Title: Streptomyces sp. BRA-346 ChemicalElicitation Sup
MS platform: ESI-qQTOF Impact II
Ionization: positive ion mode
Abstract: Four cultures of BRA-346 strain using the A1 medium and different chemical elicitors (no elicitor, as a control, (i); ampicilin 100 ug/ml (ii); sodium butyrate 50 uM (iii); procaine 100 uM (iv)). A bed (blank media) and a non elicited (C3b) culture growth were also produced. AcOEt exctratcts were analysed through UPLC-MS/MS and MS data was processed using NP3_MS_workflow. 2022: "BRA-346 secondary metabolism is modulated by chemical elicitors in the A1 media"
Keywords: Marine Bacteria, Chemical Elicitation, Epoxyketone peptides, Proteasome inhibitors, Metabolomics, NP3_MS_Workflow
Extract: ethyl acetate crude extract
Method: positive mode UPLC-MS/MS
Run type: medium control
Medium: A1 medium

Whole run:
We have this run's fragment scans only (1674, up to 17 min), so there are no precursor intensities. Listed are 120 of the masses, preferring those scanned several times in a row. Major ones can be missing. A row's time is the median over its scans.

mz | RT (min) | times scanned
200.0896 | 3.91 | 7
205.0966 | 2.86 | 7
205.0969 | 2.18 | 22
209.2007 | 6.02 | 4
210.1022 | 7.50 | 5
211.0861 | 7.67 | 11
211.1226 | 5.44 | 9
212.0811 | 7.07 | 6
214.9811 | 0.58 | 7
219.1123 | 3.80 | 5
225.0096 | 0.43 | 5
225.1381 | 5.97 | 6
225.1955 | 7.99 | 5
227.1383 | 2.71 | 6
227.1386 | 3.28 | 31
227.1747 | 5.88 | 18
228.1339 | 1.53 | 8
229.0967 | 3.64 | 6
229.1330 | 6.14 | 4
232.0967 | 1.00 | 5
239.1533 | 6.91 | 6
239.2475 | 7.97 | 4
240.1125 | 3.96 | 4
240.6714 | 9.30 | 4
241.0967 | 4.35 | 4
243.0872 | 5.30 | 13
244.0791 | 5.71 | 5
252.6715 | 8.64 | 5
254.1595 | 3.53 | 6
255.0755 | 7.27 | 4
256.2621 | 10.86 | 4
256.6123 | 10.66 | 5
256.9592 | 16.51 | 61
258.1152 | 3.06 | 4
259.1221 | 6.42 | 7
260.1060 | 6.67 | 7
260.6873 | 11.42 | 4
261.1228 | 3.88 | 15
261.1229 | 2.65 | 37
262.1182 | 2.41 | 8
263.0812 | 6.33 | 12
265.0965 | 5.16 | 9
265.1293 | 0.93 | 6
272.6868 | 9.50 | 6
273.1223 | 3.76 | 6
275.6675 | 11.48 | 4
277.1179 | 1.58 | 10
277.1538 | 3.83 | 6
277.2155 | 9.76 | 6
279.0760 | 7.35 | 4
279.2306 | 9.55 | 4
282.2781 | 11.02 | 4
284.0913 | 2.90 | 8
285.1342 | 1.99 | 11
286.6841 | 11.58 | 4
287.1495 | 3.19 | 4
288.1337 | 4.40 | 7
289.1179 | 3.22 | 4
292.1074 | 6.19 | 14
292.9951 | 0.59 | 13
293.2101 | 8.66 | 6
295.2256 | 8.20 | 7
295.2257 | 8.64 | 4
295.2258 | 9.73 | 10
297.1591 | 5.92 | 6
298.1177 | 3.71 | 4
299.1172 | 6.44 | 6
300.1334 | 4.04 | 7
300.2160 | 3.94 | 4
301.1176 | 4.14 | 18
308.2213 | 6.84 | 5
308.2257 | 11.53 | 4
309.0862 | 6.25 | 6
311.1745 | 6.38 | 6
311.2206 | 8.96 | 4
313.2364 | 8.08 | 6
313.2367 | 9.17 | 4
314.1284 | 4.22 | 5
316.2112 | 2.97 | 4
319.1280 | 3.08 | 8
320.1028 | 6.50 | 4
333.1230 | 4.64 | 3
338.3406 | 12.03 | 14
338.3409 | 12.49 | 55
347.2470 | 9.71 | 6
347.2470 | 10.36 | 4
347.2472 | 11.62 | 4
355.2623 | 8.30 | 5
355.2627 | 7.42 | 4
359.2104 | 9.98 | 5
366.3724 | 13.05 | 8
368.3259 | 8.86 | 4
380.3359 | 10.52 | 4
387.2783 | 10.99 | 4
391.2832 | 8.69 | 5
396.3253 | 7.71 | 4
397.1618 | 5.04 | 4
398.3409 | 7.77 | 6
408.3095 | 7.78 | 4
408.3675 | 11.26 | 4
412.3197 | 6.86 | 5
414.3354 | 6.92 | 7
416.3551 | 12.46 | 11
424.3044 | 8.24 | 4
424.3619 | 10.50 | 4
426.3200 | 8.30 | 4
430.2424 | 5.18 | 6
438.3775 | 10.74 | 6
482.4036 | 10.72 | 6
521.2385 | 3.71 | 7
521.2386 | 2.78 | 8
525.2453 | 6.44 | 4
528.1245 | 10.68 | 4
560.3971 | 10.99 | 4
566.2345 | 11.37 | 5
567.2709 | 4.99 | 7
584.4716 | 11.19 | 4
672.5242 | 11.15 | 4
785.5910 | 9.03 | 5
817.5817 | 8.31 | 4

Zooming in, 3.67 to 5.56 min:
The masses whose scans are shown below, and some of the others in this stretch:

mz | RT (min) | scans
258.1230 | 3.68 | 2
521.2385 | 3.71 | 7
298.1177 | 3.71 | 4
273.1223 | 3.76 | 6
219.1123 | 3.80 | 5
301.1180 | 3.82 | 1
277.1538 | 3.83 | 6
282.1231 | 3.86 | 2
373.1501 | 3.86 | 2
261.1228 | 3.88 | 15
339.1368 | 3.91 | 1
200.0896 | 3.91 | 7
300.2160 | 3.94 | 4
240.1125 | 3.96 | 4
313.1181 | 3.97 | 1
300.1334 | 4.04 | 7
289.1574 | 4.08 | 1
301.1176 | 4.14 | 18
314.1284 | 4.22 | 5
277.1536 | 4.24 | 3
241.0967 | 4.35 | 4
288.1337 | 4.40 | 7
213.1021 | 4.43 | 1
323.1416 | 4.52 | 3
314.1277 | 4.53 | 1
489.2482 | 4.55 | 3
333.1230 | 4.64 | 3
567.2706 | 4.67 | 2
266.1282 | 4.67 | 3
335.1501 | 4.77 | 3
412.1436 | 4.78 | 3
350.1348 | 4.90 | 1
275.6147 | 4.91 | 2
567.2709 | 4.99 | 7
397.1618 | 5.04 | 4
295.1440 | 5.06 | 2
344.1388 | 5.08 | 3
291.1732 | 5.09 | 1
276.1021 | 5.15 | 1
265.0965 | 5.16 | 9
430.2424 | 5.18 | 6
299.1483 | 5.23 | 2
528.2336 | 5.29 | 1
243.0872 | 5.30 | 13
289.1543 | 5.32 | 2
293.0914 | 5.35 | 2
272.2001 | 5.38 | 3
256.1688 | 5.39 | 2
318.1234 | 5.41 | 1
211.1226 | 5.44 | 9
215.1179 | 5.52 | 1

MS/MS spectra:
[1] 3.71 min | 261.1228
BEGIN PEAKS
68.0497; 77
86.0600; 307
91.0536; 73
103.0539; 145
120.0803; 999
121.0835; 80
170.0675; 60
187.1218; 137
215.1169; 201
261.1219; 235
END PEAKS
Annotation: The ion is C14H17N2O3+. (p = 1.00). Likely class: Carboxylic acids and derivatives.
Peaks: 261.1219 C14H17N2O3+ precursor | 215.1169 C13H15N2O+ (loss of CH2O2) | 187.1218 C12H15N2+ (loss of C2H2O3) | 120.0803 C8H10N+ | 103.0539 C8H7+ | 91.0536 C7H7+ | 86.0600 C4H8NO+ | 68.0497 C4H6N+

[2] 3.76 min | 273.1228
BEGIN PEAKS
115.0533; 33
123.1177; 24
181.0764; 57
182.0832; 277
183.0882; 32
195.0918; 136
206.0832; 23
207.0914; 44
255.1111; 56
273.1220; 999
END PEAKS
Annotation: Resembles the [M+H]+ spectrum of Velnacrine (Nc1c2c(nc3ccccc13)CCCC2O, m/z 215.1179); the precursor differs by +C2H2O2. Ion C15H17N2O3+, neutral C15H16N2O3. The formula is firmer than the structure.
Peaks: 273.1220 C15H17N2O3+ precursor | 255.1111 C15H15N2O2+ (loss of H2O) | 195.0918 C13H11N2+ (loss of C2H6O3) | 182.0832 C12H10N2+• | 181.0764 C12H9N2+ (loss of C3H8O3) | 115.0533 C9H7+

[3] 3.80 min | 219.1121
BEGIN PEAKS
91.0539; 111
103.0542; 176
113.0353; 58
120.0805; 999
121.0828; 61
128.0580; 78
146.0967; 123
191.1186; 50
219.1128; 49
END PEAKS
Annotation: Likely formula C12H14N2O2 ([M+H]+, ion C12H15N2O2+). (p = 1.00).
Chance of each structure for C12H14N2O2 [M+H]+: 0.45 Cyclo(L-Phe-Ala), CC1NC(=O)C(Cc2ccccc2)NC1=O | 0.55 not listed
Peaks: 219.1128 C12H15N2O2+ precursor | 146.0967 C10H12N+ (loss of C2H3NO2) | 120.0805 C8H10N+ (loss of C4H5NO2) | 103.0542 C8H7+ | 91.0539 C7H7+

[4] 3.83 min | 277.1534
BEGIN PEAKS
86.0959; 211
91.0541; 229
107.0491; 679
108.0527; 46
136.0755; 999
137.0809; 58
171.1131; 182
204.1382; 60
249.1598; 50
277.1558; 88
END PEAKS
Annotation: Putatively Cyclo(Tyr-Leu) (C15H20N2O3, [M+H]+): C1(=O)NC(CC(C)C)C(=O)NC1Cc1ccc(O)cc1 A positional isomer or stereoisomer could give the same spectrum.
Peaks: 277.1558 C15H21N2O3+ precursor | 249.1598 C14H21N2O2+ (loss of CO) | 204.1382 C13H18NO+ (loss of C2H3NO2) | 171.1131 C8H15N2O2+ | 136.0755 C8H10NO+ | 107.0491 C7H7O+ | 91.0541 C7H7+ | 86.0959 C5H12N+

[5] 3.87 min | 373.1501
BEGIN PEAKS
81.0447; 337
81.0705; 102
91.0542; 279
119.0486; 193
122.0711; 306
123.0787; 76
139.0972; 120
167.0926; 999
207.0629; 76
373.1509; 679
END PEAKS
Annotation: Ranked ion formulas (unconfirmed): C18H21N4O5+ 0.64. If right, neutral C18H20N4O5, [M+H]+. If C18H21N4O5+: assigned ions: 167.0926 C7H11N4O+, 139.0972 C6H11N4+, 122.0711 C6H8N3+, 119.0486 C8H7O+, 91.0542 C7H7+, 81.0705 C6H9+, 81.0447 C4H5N2+. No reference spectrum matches.

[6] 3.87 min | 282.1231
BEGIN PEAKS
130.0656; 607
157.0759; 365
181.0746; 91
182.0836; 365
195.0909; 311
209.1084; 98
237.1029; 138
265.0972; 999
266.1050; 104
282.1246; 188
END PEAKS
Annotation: Likely formula C16H15N3O2 ([M+H]+, ion C16H16N3O2+). (p = 0.92).
Peaks: 282.1246 C16H16N3O2+ precursor | 266.1050 C16H14N2O2+• | 265.0972 C16H13N2O2+ (loss of NH3) | 195.0909 C13H11N2+ (loss of C3H5NO2) | 182.0836 C12H10N2+• | 181.0746 C12H9N2+ | 157.0759 C10H9N2+ | 130.0656 C9H8N+

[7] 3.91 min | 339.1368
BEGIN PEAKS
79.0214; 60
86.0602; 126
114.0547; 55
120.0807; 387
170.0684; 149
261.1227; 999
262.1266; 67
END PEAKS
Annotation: Fragments with one fitting formula: 120.0807 C8H10N+, 114.0547 C5H8NO2+, 86.0602 C4H8NO+. Possible markers: 120.0807 (phenylalanine immonium). Ranked ion formulas (unconfirmed): C16H23N2O4S+ 0.44. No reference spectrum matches.

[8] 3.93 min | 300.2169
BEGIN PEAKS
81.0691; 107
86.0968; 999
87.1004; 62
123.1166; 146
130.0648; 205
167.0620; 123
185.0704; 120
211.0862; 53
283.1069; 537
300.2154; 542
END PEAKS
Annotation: Ion formula probably C16H30NO4+. A better scan would help confirm this. (p = 0.90).
Chance of each structure for C16H29NO4 [M+H]+: 0.25 CCN1C(C)(C)CC(OC(=O)CCC(=O)OC)CC1(C)C | 0.08 CCN1C(C)(C)CC(OC(=O)CCCC(=O)O)CC1(C)C (in silico) | 0.67 not listed
Peaks: 300.2154 C16H30NO4+ precursor | 130.0648 C9H8N+ | 123.1166 C9H15+ | 86.0968 C5H12N+ | 81.0691 C6H9+

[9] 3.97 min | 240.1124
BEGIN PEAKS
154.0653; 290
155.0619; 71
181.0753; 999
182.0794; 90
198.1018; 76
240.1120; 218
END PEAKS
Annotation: Likely formula C14H13N3O ([M+H]+, ion C14H14N3O+). (p = 0.99).
Chance of each structure for C14H13N3O [M+H]+: 0.17 CC(=O)NCc1nccc2c1[nH]c1ccccc12 (in silico) | 0.04 N-[3-(5-cyano-1H-indol-3-yl)prop-2-enyl]acetamide, CC(=O)NCC=Cc1c[nH]c2ccc(C#N)cc12 | 0.79 not listed
Peaks: 240.1120 C14H14N3O+ precursor | 198.1018 C12H12N3+ (loss of C2H2O) | 181.0753 C12H9N2+ (loss of C2H5NO) | 154.0653 C11H8N+ (loss of C3H6N2O)

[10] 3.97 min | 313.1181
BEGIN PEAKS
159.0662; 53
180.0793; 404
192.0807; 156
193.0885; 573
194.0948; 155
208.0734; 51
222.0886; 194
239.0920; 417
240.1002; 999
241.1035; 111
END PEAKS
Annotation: Likely formula C17H16N2O4 ([M+H]+, ion C17H17N2O4+). (p = 0.88).
Chance of each structure for C17H16N2O4 [M+H]+: 0.17 O=C(O)C1Cc2c([nH]c3ccccc23)C(c2ccc(CO)o2)N1 (in silico) | 0.04 NC(=O)C1C2C3COC(O3)C(=O)C2C2c3ccccc3C=CN12 | 0.79 not listed
Peaks: 240.1002 C15H14NO2+ (loss of C2H3NO2) | 222.0886 C12H14O4+• | 193.0885 C14H11N+• | 192.0807 C14H10N+ | 180.0793 C13H10N+

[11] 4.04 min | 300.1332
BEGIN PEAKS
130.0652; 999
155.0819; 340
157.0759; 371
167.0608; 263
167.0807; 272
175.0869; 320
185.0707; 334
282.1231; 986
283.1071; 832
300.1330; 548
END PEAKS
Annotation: [M+H]+ of C16H17N3O3; a weak lead is O=C1C2CC3(O)c4ccccc4NC3N2C(=O)C2CCCN12 or something close to it. (p = 0.50).
Chance of each structure for C16H17N3O3 [M+H]+: 0.39 O=C1C2CC3(O)c4ccccc4NC3N2C(=O)C2CCCN12 | 0.61 not listed
Peaks: 300.1330 C16H18N3O3+ precursor | 283.1071 C16H15N2O3+ (loss of NH3) | 282.1231 C16H16N3O2+ (loss of H2O) | 185.0707 C11H9N2O+ | 175.0869 C10H11N2O+ | 167.0807 C8H11N2O2+ | 167.0608 C11H7N2+ | 157.0759 C10H9N2+ | 155.0819 C7H11N2O2+ | 130.0652 C9H8N+

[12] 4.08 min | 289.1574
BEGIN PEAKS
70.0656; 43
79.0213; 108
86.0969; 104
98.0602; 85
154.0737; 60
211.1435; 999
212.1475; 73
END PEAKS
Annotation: Ranked ion formulas (unconfirmed): C13H25N2O3S+ 0.85. If right, neutral C13H24N2O3S, [M+H]+. If C13H25N2O3S+: fragments: 211.1435 C11H19N2O2+, 98.0602 C5H8NO+, 86.0969 C5H12N+, 79.0213 C2H7OS+, 70.0656 C4H8N+. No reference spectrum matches.

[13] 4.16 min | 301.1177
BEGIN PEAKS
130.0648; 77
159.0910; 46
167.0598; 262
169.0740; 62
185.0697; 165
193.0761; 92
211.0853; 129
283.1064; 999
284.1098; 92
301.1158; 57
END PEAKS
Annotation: [M+H]+ of C16H16N2O4; best candidate, uncertain: 3,4,5-trihydroxy-1-(9H-pyrido[3,4-b]indol-1-yl)pentan-1-one, O=C(CC(O)C(O)CO)c1nccc2c1[nH]c1ccccc12. (p = 0.57).
Chance of each structure for C16H16N2O4 [M+H]+: 0.57 3,4,5-trihydroxy-1-(9H-pyrido[3,4-b]indol-1-yl)pentan-1-one, O=C(CC(O)C(O)CO)c1nccc2c1[nH]c1ccccc12 | 0.43 not listed
Peaks: 301.1158 C16H17N2O4+ precursor | 283.1064 C16H15N2O3+ (loss of H2O) | 211.0853 C13H11N2O+ (loss of C3H6O3) | 193.0761 C13H9N2+ | 185.0697 C11H9N2O+ | 167.0598 C11H7N2+ | 159.0910 C10H11N2+ | 130.0648 C9H8N+

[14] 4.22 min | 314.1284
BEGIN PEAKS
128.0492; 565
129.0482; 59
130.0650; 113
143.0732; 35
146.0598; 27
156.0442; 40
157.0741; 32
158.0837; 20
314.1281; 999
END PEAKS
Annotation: Likely formula C20H15N3O ([M+H]+, ion C20H16N3O+). (p = 0.98).
Chance of each structure for C20H15N3O [M+H]+: 0.22 N-(quinolin-2-ylmethyl)quinoline-4-carboxamide, O=C(NCc1ccc2ccccc2n1)c1ccnc2ccccc12 | 0.78 not listed
Peaks: 314.1281 C20H16N3O+ precursor | 156.0442 C10H6NO+ | 146.0598 C9H8NO+ | 130.0650 C9H8N+ | 128.0492 C9H6N+

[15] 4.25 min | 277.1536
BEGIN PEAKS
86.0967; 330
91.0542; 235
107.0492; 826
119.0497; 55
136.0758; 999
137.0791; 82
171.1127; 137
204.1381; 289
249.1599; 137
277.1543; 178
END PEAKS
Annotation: Level 2: Cyclo(Tyr-Leu) | C15H20N2O3 | [M+H]+ | CC(C)CC1NC(=O)C(Cc2ccc(O)cc2)NC1=O Isomers are not excluded.
Peaks: 277.1543 C15H21N2O3+ precursor | 249.1599 C14H21N2O2+ (loss of CO) | 204.1381 C13H18NO+ (loss of C2H3NO2) | 171.1127 C8H15N2O2+ | 136.0758 C8H10NO+ | 119.0497 C8H7O+ | 107.0492 C7H7O+ | 91.0542 C7H7+ | 86.0967 C5H12N+

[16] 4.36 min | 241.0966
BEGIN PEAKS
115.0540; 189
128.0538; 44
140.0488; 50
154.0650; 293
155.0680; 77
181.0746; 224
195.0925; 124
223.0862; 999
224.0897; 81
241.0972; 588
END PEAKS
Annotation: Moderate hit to 3-(9H-pyrido(3,4-b)indol-1-yl)propanoic acid, O=C(O)CCc1nccc2c1[nH]c1ccccc12; C14H12N2O2 as [M+H]+. The formula is firmer than the structure.
Peaks: 241.0972 C14H13N2O2+ precursor | 223.0862 C14H11N2O+ (loss of H2O) | 181.0746 C12H9N2+ (loss of C2H4O2) | 154.0650 C11H8N+ (loss of C3H5NO2) | 140.0488 C10H6N+ | 115.0540 C9H7+

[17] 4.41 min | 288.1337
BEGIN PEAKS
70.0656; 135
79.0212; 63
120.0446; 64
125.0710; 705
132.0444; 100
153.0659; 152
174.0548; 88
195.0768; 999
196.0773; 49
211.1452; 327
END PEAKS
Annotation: The ion is C15H18N3O3+. (p = 1.00).
Peaks: 195.0768 C9H11N2O3+ (loss of C6H7N) | 174.0548 C10H8NO2+ | 153.0659 C7H9N2O2+ | 132.0444 C8H6NO+ | 125.0710 C6H9N2O+ | 120.0446 C7H6NO+ | 70.0656 C4H8N+

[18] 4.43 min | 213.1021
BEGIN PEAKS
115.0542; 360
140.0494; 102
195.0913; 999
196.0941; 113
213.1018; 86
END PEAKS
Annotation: Likely formula C13H12N2O ([M+H]+, ion C13H13N2O+). (p = 0.98).
Chance of each structure for C13H12N2O [M+H]+: 0.49 Cordysinin C, CC(O)c1nccc2c1[nH]c1ccccc12 | 0.07 2-(9H-beta-Carbolin-1-yl)ethanol, OCCc1nccc2c1[nH]c1ccccc12 | 0.06 2-(1H-perimidin-2-yl)ethanol, OCCC1=Nc2cccc3cccc(c23)N1 | 0.05 1-(1H-perimidin-2-yl)ethanol, CC(O)C1=Nc2cccc3cccc(c23)N1 | 0.33 not listed
Peaks: 213.1018 C13H13N2O+ precursor | 195.0913 C13H11N2+ (loss of H2O) | 140.0494 C10H6N+ (loss of C3H7NO) | 115.0542 C9H7+ (loss of C4H6N2O)

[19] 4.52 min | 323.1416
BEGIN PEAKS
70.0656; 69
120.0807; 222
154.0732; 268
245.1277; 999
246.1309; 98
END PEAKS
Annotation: Ranked ion formulas (unconfirmed): C16H23N2O3S+ 0.89. If right, neutral C16H22N2O3S, [M+H]+. If C16H23N2O3S+: peaks explained: 245.1277 C14H17N2O2+, 120.0807 C8H10N+, 70.0656 C4H8N+. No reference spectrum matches.

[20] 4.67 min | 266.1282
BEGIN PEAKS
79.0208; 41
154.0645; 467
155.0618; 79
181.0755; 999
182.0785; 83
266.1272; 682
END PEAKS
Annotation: Likely formula C16H15N3O ([M+H]+, ion C16H16N3O+). (p = 0.97).
Peaks: 266.1272 C16H16N3O+ precursor | 181.0755 C12H9N2+ (loss of C4H7NO) | 154.0645 C11H8N+

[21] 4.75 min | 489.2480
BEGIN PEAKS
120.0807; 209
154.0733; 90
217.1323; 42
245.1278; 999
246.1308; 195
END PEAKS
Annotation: The ion is C28H33N4O4+. (p = 1.00).
Peaks: 245.1278 C14H17N2O2+ | 217.1323 C13H17N2O+ | 120.0807 C8H10N+

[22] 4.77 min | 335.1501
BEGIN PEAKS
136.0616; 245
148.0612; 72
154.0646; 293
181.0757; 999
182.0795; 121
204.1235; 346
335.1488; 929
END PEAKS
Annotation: Fragments with one fitting formula: 148.0612 C6H6N5+, 136.0616 C5H6N5+. Possible markers: 136.0616 (protonated adenine). No confident formula. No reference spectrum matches.

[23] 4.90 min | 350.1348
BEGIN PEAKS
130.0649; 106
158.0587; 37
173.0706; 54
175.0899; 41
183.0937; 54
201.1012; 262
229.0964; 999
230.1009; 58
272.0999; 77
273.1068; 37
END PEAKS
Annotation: Fragments with one fitting formula: 130.0649 C9H8N+. Ranked ion formulas (unconfirmed): C16H20N3O6+ 0.09. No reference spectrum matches.

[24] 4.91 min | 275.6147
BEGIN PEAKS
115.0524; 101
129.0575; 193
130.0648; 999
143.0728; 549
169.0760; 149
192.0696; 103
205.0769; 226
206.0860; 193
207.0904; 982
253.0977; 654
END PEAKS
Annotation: No confident formula. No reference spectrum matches.

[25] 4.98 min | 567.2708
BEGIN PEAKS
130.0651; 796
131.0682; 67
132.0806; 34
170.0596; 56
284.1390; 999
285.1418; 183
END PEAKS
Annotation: The ion is C32H35N6O4+. (p = 1.00). Likely class: Carboxylic acids and derivatives.
Peaks: 284.1390 C16H18N3O2+ | 170.0596 C11H8NO+ | 130.0651 C9H8N+

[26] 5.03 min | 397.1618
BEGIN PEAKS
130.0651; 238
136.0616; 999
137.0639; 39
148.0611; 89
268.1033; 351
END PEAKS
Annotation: Likely formula C19H20N6O4 ([M+H]+, ion C19H21N6O4+). (p = 1.00).
Chance of each structure for C19H20N6O4 [M+H]+: 0.22 OCC1OC(n2cnc3c(NCc4c[nH]c5ccccc45)ncnc32)C(O)C1O (in silico) | 0.78 not listed
Peaks: 268.1033 C10H14N5O4+ | 148.0611 C6H6N5+ | 136.0616 C5H6N5+ | 130.0651 C9H8N+

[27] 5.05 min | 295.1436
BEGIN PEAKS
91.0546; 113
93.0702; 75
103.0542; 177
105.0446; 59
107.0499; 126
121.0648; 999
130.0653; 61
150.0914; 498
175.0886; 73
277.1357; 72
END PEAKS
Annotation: Likely formula C18H18N2O2 ([M+H]+, ion C18H19N2O2+). (p = 0.91).
Chance of each structure for C18H18N2O2 [M+H]+: 0.22 O=C(CNCCc1ccc(O)cc1)c1c[nH]c2ccccc12 (in silico) | 0.78 not listed
Peaks: 150.0914 C9H12NO+ | 130.0653 C9H8N+ | 121.0648 C8H9O+ | 105.0446 C6H5N2+ | 103.0542 C8H7+ | 93.0702 C7H9+ | 91.0546 C7H7+

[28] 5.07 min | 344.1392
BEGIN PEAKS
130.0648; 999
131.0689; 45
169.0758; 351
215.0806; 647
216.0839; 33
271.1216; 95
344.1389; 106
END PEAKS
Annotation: Likely formula C21H17N3O2 ([M+H]+, ion C21H18N3O2+). (p = 0.93).
Peaks: 344.1389 C21H18N3O2+ precursor | 271.1216 C19H15N2+ (loss of C2H3NO2) | 215.0806 C12H11N2O2+ | 169.0758 C11H9N2+ | 130.0648 C9H8N+

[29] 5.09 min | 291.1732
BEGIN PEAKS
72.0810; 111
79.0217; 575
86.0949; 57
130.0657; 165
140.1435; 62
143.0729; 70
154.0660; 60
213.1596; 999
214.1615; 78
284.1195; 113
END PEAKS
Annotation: Ranked ion formulas (unconfirmed): C13H27N2O3S+ 0.60. If right, neutral C13H26N2O3S, [M+H]+. If C13H27N2O3S+: assigned ions: 213.1596 C11H21N2O2+, 140.1435 C9H18N+, 130.0657 C9H8N+, 79.0217 C2H7OS+, 72.0810 C4H10N+. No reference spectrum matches.

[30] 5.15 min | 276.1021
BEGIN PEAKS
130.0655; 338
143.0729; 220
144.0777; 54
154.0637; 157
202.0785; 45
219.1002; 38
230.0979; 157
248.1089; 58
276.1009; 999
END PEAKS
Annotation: Mass differences fit CH2O2 to 230.0979. Fragments with one fitting formula: 130.0655 C9H8N+. Possible markers: 130.0655 (indole methylene). No confident formula. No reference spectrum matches.

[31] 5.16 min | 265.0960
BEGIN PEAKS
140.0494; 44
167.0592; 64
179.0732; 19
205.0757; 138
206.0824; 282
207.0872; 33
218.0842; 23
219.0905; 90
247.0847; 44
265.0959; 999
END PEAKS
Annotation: Likely Perlolyrine, OCc1ccc(-c2nccc3c2[nH]c2ccccc23)o1 (C16H12N2O2, [M+H]+). (p = 0.71).
Chance of each structure for C16H12N2O2 [M+H]+: 0.71 Perlolyrine, OCc1ccc(-c2nccc3c2[nH]c2ccccc23)o1 | 0.29 not listed
Peaks: 265.0959 C16H13N2O2+ precursor | 219.0905 C15H11N2+ (loss of CH2O2) | 206.0824 C14H10N2+• | 205.0757 C14H9N2+ (loss of C2H4O2) | 167.0592 C11H7N2+ (piece *c1nccc2c1[nH]c1ccccc12) | 140.0494 C10H6N+

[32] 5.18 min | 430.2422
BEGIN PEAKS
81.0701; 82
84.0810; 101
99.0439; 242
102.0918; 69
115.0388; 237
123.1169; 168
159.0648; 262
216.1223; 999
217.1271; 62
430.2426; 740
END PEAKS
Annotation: Likely COC(=O)CCC(=O)OCCN1C(C)(C)CC(OC(=O)CCC(=O)OC)CC1(C)C (C21H35NO8, [M+H]+). (p = 0.78). Likely class: Carboxylic acids and derivatives.
Chance of each structure for C21H35NO8 [M+H]+: 0.78 COC(=O)CCC(=O)OCCN1C(C)(C)CC(OC(=O)CCC(=O)OC)CC1(C)C | 0.22 not listed
Peaks: 430.2426 C21H36NO8+ precursor | 216.1223 C10H18NO4+ | 159.0648 C7H11O4+ (piece *CCOC(=O)CCC(=O)OC) | 123.1169 C9H15+ | 115.0388 C5H7O3+ (piece *C(=O)CCC(=O)OC) | 102.0918 C5H12NO+ | 99.0439 C5H7O2+ | 84.0810 C5H10N+ tetrahydropyridinium (piperidine type) | 81.0701 C6H9+

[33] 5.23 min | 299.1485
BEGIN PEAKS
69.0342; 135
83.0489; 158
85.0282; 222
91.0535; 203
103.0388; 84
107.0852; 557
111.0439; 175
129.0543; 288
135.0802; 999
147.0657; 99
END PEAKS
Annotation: Likely formula C15H22O6 ([M+H]+, ion C15H23O6+). (p = 0.95).
Chance of each structure for C15H22O6 [M+H]+: 0.17 Cc1ccc(C2OCC(O)C(C(O)C(O)CO)O2)cc1C | 0.08 Cc1ccc(C2OC(CO)C(O)C(C(O)CO)O2)cc1C | 0.06 Cc1ccc(C2OCC(O)C(C(O)C(O)CO)O2)c(C)c1 | 0.69 not listed
Peaks: 147.0657 C6H11O4+ | 135.0802 C9H11O+ | 129.0543 C6H9O3+ | 111.0439 C6H7O2+ | 107.0852 C8H11+ | 103.0388 C4H7O3+ | 91.0535 C7H7+ | 85.0282 C4H5O2+ | 83.0489 C5H7O+ | 69.0342 C4H5O+

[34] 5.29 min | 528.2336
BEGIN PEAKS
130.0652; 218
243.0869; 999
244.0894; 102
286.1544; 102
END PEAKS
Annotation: Fragments with one fitting formula: 130.0652 C9H8N+. Possible markers: 130.0652 (indole methylene). Ranked ion formulas (unconfirmed): C28H38N3O3S2+ 0.29. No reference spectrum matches.

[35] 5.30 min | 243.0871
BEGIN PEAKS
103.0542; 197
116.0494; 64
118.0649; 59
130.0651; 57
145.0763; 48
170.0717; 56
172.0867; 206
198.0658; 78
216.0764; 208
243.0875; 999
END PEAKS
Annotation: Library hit: lumichrome; C12H10N4O2; [M+H]+; Cc1cc2nc3[nH]c(=O)[nH]c(=O)c3nc2cc1C.
Peaks: 243.0875 C12H11N4O2+ precursor | 216.0764 C11H10N3O2+ (loss of HCN) | 198.0658 C11H8N3O+ (loss of CH3NO) | 172.0867 C10H10N3+ (loss of C2HNO2) | 170.0717 C10H8N3+ (loss of C2H3NO2) | 145.0763 C9H9N2+ (loss of C3H2N2O2) | 130.0651 C9H8N+ | 118.0649 C8H8N+ | 116.0494 C8H6N+ | 103.0542 C8H7+

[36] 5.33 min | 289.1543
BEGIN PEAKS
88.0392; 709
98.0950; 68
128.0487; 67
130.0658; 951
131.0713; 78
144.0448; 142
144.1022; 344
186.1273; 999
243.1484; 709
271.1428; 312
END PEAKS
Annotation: Likely formula C16H20N2O3 ([M+H]+, ion C16H21N2O3+). (p = 0.98).
Chance of each structure for C16H20N2O3 [M+H]+: 0.17 CC(C)CC(NCC(=O)c1c[nH]c2ccccc12)C(=O)O (in silico) | 0.83 not listed
Peaks: 271.1428 C16H19N2O2+ (loss of H2O) | 243.1484 C15H19N2O+ (loss of CH2O2) | 186.1273 C13H16N+ | 144.1022 C7H14NO2+ | 144.0448 C9H6NO+ | 128.0487 C9H6N+ | 88.0392 C3H6NO2+

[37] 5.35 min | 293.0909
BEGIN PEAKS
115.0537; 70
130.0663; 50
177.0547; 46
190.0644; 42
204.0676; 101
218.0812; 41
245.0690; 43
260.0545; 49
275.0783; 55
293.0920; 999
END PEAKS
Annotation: Likely formula C17H12N2O3 ([M+H]+, ion C17H13N2O3+). (p = 0.71).
Peaks: 293.0920 C17H13N2O3+ precursor | 204.0676 C14H8N2+• | 190.0644 C14H8N+ | 177.0547 C10H9O3+ | 115.0537 C9H7+

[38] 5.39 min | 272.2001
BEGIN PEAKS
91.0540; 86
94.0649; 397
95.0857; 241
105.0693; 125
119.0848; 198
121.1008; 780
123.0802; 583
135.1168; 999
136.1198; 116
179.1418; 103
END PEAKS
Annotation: The ion is C18H26NO+. (p = 1.00).
Peaks: 179.1418 C12H19O+ (loss of C6H7N) | 135.1168 C10H15+ | 123.0802 C8H11O+ | 121.1008 C9H13+ | 119.0848 C9H11+ | 105.0693 C8H9+ | 95.0857 C7H11+ | 94.0649 C6H8N+ | 91.0540 C7H7+

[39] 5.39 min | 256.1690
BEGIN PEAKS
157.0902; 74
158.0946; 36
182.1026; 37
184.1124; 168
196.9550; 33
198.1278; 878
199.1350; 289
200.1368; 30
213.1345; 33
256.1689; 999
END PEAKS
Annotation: The ion is C17H22NO+. (p = 0.98).
Peaks: 256.1689 C17H22NO+ precursor | 199.1350 C14H17N+• | 198.1278 C14H16N+ (loss of C3H6O) | 184.1124 C13H14N+ (loss of C4H8O)

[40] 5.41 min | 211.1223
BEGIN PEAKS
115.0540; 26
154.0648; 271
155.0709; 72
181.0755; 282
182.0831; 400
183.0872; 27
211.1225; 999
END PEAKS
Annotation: [M+H]+ of C14H14N2; best candidate, uncertain: 1-propyl-9H-pyrido[3,4-b]indole, CCCc1nccc2c1[nH]c1ccccc12. (p = 0.67).
Chance of each structure for C14H14N2 [M+H]+: 0.67 1-propyl-9H-pyrido[3,4-b]indole, CCCc1nccc2c1[nH]c1ccccc12 | 0.33 not listed
Peaks: 211.1225 C14H15N2+ precursor | 182.0831 C12H10N2+• | 181.0755 C12H9N2+ (loss of C2H6) | 154.0648 C11H8N+ (loss of C3H7N) | 115.0540 C9H7+ (loss of C5H8N2)

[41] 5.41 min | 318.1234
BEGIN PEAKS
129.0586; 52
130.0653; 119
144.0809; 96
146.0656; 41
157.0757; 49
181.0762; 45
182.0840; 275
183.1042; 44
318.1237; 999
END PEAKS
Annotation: Fragments with one fitting formula: 157.0757 C10H9N2+, 144.0809 C10H10N+, 130.0653 C9H8N+. Possible markers: 130.0653 (indole methylene). Ranked ion formulas (unconfirmed): C16H17FN3O3+ 0.79; C19H16N3O2+ 0.16. If right, neutral C16H16FN3O3, [M+H]+. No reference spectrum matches.

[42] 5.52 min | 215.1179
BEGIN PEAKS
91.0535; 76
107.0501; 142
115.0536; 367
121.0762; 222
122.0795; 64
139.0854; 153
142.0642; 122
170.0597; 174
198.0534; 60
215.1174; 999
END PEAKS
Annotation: Likely formula C13H14N2O ([M+H]+, ion C13H15N2O+). (p = 0.84).
Chance of each structure for C13H14N2O [M+H]+: 0.12 3-(1H-indol-3-yl)-N,N-dimethylprop-2-enamide, CN(C)C(=O)C=Cc1c[nH]c2ccccc12 | 0.88 not listed
Peaks: 215.1174 C13H15N2O+ precursor | 170.0597 C11H8NO+ (loss of C2H7N) | 142.0642 C10H8N+ (loss of C3H7NO) | 139.0854 C7H11N2O+ (loss of C6H4) | 121.0762 C7H9N2+ (loss of C6H6O) | 115.0536 C9H7+ | 91.0535 C7H7+

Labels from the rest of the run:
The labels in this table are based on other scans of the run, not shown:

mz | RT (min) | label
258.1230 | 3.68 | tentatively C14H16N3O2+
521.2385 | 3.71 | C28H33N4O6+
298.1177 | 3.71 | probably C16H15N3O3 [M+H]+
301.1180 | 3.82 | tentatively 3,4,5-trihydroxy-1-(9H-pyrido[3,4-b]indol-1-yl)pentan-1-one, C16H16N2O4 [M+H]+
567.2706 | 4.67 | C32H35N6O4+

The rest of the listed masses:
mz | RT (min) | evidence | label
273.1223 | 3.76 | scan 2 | probably C15H16N2O3 [M+H]+
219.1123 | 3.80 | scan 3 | probably C12H14N2O2 [M+H]+
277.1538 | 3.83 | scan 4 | putatively Cyclo(Tyr-Leu) or an isomer, C15H20N2O3 [M+H]+
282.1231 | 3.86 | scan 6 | probably C16H15N3O2 [M+H]+
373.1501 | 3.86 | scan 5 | not assigned
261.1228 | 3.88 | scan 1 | C14H17N2O3+
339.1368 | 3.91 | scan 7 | not assigned
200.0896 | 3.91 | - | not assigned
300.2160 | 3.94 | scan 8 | tentatively C16H30NO4+
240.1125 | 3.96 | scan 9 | probably C14H13N3O [M+H]+
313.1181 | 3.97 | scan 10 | probably C17H16N2O4 [M+H]+
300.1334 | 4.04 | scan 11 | tentatively O=C1C2CC3(O)c4ccccc4NC3N2C(=O)C2CCCN12 or an isomer, C16H17N3O3 [M+H]+
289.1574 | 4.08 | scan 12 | not assigned
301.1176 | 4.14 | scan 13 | tentatively 3,4,5-trihydroxy-1-(9H-pyrido[3,4-b]indol-1-yl)pentan-1-one, C16H16N2O4 [M+H]+
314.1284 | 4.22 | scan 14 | probably C20H15N3O [M+H]+
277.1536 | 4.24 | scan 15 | putatively Cyclo(Tyr-Leu) or an isomer, C15H20N2O3 [M+H]+
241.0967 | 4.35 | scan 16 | tentatively 3-(9H-pyrido(3,4-b)indol-1-yl)propanoic acid or an isomer, C14H12N2O2 [M+H]+
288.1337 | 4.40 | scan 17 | C15H18N3O3+
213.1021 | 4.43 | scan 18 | probably C13H12N2O [M+H]+
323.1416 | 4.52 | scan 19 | not assigned
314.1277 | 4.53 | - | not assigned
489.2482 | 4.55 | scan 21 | C28H33N4O4+
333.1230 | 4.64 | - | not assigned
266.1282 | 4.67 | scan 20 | probably C16H15N3O [M+H]+
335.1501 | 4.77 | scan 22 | not assigned
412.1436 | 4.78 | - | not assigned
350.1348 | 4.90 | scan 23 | not assigned
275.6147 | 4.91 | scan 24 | not assigned
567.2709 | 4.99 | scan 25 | C32H35N6O4+
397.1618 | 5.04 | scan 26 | probably C19H20N6O4 [M+H]+
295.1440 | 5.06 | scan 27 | probably C18H18N2O2 [M+H]+
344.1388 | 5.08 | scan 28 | probably C21H17N3O2 [M+H]+
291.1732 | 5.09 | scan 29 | not assigned
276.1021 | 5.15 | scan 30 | not assigned
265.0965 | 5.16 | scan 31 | likely Perlolyrine, C16H12N2O2 [M+H]+
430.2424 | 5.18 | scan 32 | likely COC(=O)CCC(=O)OCCN1C(C)(C)CC(OC(=O)CCC(=O)OC)CC1(C)C, C21H35NO8 [M+H]+, usually a lab contaminant
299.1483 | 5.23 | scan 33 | probably C15H22O6 [M+H]+
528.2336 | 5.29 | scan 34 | not assigned
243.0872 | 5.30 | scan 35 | putatively lumichrome, C12H10N4O2 [M+H]+
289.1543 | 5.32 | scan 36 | probably C16H20N2O3 [M+H]+
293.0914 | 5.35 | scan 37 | probably C17H12N2O3 [M+H]+
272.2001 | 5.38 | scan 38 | C18H26NO+
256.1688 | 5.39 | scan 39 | C17H22NO+
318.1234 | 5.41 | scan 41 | not assigned
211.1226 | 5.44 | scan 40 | tentatively 1-propyl-9H-pyrido[3,4-b]indole, C14H14N2 [M+H]+
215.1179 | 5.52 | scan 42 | probably C13H14N2O [M+H]+